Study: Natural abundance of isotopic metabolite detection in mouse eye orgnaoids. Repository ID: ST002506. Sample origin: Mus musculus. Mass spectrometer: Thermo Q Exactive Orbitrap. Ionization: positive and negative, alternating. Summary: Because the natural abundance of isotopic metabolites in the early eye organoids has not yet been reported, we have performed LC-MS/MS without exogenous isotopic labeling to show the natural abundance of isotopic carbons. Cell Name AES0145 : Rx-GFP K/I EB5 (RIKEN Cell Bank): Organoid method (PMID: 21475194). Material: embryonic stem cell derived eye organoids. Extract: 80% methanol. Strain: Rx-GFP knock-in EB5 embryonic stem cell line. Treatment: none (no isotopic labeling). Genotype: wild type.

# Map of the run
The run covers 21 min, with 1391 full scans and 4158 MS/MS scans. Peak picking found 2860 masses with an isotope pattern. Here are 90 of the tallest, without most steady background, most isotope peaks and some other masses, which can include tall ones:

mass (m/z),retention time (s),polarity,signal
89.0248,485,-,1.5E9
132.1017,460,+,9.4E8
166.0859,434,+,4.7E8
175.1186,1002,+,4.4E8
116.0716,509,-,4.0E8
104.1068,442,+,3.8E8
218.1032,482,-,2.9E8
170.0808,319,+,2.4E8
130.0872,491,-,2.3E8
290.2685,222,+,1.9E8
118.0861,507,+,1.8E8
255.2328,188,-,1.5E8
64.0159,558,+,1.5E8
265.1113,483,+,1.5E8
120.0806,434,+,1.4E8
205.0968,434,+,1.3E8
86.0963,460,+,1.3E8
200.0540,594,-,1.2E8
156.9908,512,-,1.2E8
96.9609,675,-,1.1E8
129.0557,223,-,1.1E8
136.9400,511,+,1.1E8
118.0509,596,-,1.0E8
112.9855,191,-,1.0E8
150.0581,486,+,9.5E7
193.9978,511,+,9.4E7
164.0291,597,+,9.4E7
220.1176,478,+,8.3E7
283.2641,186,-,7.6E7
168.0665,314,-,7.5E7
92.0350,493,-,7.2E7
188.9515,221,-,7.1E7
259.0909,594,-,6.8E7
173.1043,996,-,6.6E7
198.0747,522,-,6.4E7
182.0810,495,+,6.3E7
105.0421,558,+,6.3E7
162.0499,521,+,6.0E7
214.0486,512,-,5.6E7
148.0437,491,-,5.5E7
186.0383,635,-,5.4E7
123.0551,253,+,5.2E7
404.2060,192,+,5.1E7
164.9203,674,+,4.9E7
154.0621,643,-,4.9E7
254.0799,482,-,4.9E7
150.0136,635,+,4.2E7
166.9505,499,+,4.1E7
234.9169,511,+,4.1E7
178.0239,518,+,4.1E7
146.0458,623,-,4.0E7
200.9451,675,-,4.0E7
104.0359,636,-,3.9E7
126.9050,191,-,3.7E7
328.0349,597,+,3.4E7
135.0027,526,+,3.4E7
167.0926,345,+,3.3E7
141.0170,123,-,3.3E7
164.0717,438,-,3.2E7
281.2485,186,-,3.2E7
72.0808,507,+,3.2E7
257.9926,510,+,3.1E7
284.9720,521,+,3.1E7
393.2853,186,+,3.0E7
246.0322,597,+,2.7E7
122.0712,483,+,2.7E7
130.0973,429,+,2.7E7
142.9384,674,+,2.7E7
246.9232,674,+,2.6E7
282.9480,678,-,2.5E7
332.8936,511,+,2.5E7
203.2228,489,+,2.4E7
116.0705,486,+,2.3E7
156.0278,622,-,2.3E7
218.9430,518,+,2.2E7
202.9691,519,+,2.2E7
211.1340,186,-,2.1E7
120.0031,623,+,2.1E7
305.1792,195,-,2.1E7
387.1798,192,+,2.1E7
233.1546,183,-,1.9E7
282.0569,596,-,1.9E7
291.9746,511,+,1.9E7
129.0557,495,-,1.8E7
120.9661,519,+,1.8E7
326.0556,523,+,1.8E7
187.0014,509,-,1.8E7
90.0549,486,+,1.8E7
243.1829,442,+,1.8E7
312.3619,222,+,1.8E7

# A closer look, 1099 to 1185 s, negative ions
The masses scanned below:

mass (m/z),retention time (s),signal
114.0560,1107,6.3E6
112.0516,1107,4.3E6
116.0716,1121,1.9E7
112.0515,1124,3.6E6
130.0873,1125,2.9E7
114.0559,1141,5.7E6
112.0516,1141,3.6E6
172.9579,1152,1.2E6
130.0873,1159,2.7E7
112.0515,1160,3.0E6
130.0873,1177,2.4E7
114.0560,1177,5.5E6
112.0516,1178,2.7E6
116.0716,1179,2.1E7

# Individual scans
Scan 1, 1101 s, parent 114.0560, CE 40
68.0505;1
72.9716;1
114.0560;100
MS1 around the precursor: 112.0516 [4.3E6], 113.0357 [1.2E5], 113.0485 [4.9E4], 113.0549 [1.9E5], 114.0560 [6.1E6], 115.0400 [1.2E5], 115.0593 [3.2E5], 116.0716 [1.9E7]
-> Ion formula C5H8NO2-; adduct and structure open. A better scan would help confirm this.
Peak assignments: m/z 114.0560 C5H8NO2- (precursor) | m/z 68.0505 C4H6N-

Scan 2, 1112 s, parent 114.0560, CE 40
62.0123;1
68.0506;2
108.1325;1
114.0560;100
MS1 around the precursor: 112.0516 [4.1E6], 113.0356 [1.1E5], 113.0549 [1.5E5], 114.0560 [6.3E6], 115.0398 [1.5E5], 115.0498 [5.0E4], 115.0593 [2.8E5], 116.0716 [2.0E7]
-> Ion formula C5H8NO2-; adduct and structure open.

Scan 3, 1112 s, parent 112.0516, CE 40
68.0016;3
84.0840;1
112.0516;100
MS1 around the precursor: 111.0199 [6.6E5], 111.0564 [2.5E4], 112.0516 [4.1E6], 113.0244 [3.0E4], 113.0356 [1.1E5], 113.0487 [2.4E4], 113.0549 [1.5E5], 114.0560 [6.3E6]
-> Ion formula C4H6N3O-; adduct and structure open. A better scan would help confirm this.
Peak assignments: m/z 112.0516 C4H6N3O- (precursor) | m/z 68.0016 C2N2O-•

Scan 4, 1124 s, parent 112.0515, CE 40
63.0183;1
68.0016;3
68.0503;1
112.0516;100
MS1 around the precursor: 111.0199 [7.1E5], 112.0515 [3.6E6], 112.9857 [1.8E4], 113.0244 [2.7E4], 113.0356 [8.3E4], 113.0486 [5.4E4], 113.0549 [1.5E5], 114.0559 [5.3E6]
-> Ion formula C4H6N3O-; adduct and structure open.
Peak assignments: m/z 112.0516 C4H6N3O- (precursor) | m/z 68.0016 C2N2O-•

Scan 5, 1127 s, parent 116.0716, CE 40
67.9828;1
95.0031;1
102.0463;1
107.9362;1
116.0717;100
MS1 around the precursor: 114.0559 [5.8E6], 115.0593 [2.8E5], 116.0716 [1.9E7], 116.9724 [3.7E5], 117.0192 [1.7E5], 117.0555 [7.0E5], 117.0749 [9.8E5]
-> Ion formula C5H10NO2-; adduct and structure open.

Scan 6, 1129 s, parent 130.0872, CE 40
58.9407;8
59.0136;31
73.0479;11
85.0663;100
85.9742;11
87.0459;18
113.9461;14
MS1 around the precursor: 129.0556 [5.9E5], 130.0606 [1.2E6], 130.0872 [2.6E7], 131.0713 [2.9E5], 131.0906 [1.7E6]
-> Ion formula C6H12NO2-; adduct and structure open.
Peak assignments: m/z 87.0459 C4H7O2- | m/z 85.0663 C5H9O- | m/z 59.0136 C2H3O2-

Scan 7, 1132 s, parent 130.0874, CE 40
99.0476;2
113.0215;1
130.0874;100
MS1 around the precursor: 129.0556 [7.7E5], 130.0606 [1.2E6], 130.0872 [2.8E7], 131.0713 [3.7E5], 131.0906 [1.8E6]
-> Ion formula C6H12NO2-; adduct and structure open. A better scan would help confirm this.

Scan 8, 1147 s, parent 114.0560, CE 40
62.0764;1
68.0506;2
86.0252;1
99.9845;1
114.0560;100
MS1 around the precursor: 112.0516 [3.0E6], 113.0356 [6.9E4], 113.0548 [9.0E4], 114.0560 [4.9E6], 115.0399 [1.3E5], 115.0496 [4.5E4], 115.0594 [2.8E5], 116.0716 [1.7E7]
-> Ion formula C5H8NO2-; adduct and structure open.
Peak assignments: m/z 114.0560 C5H8NO2- (precursor) | m/z 86.0252 C3H4NO2- | m/z 68.0506 C4H6N-

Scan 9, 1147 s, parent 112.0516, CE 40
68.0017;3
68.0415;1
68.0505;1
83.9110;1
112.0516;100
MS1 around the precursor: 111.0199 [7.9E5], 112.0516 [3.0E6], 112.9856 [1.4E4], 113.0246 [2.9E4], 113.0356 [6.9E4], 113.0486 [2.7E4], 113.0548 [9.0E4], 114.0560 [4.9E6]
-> Ion formula C4H6N3O-; adduct and structure open.
Peak assignments: m/z 112.0516 C4H6N3O- (precursor) | m/z 68.0017 C2N2O-•

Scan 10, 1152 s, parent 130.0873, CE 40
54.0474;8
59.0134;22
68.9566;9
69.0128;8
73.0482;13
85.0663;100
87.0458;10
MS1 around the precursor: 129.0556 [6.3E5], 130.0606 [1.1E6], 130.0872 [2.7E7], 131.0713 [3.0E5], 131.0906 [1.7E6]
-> Ion formula C6H12NO2-; adduct and structure open.
Peak assignments: m/z 87.0458 C4H7O2- | m/z 85.0663 C5H9O- | m/z 59.0134 C2H3O2-

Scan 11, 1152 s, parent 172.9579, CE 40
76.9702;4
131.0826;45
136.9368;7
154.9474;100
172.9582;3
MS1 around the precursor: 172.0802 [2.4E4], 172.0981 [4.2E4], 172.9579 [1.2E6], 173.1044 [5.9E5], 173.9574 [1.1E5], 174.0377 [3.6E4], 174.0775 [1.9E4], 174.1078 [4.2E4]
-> Likely inorganic or metal-containing ion.

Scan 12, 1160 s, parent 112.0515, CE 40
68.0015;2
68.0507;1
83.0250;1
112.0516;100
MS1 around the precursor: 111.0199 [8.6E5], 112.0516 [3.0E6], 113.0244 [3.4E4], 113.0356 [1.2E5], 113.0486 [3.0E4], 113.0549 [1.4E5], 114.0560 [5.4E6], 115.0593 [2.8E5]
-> Ion formula C4H6N3O-; adduct and structure open.
Peak assignments: m/z 112.0516 C4H6N3O- (precursor) | m/z 83.0250 C3H3N2O- | m/z 68.0015 C2N2O-•

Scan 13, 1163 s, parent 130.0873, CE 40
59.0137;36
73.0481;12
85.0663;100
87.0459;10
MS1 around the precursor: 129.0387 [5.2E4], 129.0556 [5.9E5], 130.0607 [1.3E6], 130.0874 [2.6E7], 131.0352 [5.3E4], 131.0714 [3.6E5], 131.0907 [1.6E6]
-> Ion formula C6H12NO2-; adduct and structure open.
Peak assignments: m/z 87.0459 C4H7O2- | m/z 85.0663 C5H9O- | m/z 59.0137 C2H3O2-

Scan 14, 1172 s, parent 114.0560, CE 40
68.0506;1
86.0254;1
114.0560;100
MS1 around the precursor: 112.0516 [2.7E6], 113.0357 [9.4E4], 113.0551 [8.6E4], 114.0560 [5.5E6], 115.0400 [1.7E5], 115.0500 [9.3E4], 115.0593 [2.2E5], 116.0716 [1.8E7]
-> Ion formula C5H8NO2-; adduct and structure open.
Peak assignments: m/z 114.0560 C5H8NO2- (precursor) | m/z 86.0254 C3H4NO2- | m/z 68.0506 C4H6N-

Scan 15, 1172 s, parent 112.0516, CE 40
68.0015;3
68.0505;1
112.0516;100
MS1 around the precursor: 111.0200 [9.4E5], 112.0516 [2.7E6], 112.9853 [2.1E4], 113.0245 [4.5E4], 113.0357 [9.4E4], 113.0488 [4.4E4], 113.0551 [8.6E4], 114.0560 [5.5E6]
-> Ion formula C4H6N3O-; adduct and structure open.
Peak assignments: m/z 112.0516 C4H6N3O- (precursor) | m/z 68.0015 C2N2O-•

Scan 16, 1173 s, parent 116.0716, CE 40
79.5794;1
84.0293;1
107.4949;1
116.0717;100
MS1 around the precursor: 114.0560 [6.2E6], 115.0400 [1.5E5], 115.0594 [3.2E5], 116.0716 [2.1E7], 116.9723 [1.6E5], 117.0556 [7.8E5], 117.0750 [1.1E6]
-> Ion formula C5H10NO2-; adduct and structure open. A better scan would help confirm this.

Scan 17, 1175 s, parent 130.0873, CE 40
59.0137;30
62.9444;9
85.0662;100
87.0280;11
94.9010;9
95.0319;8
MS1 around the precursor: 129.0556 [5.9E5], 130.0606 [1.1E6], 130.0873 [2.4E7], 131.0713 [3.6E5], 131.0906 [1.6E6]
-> Ion formula C6H12NO2-; adduct and structure open.
Peak assignments: m/z 85.0662 C5H9O- | m/z 59.0137 C2H3O2-

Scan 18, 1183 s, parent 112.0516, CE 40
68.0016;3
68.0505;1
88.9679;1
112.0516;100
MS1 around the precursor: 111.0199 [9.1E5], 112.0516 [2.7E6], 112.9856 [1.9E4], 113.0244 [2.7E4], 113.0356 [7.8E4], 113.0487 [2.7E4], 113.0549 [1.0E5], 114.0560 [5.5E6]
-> Ion formula C4H6N3O-; adduct and structure open.
Peak assignments: m/z 112.0516 C4H6N3O- (precursor) | m/z 68.0016 C2N2O-•

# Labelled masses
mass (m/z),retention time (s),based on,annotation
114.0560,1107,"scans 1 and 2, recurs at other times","probably C5H8NO2- (perhaps background, or a peak's tail)"
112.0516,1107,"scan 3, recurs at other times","probably C4H6N3O- (perhaps background, or a peak's tail)"
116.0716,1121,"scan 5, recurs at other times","probably C5H10NO2- (perhaps background, or a peak's tail)"
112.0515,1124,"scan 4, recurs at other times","C4H6N3O- (perhaps background, or a peak's tail)"
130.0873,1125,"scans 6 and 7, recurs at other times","C6H12NO2- (perhaps background, or a peak's tail)"
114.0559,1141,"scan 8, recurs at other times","C5H8NO2- (perhaps background, or a peak's tail)"
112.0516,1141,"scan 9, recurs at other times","C4H6N3O- (perhaps background, or a peak's tail)"
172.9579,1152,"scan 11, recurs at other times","probably an inorganic or metal-containing ion (perhaps background, or a peak's tail)"
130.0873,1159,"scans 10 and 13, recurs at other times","C6H12NO2- (perhaps background, or a peak's tail)"
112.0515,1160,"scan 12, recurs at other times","C4H6N3O- (perhaps background, or a peak's tail)"
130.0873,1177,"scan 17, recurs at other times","C6H12NO2- (perhaps background, or a peak's tail)"
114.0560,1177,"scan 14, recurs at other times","C5H8NO2- (perhaps background, or a peak's tail)"
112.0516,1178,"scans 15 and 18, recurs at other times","C4H6N3O- (perhaps background, or a peak's tail)"
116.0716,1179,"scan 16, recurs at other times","probably C5H10NO2- (perhaps background, or a peak's tail)"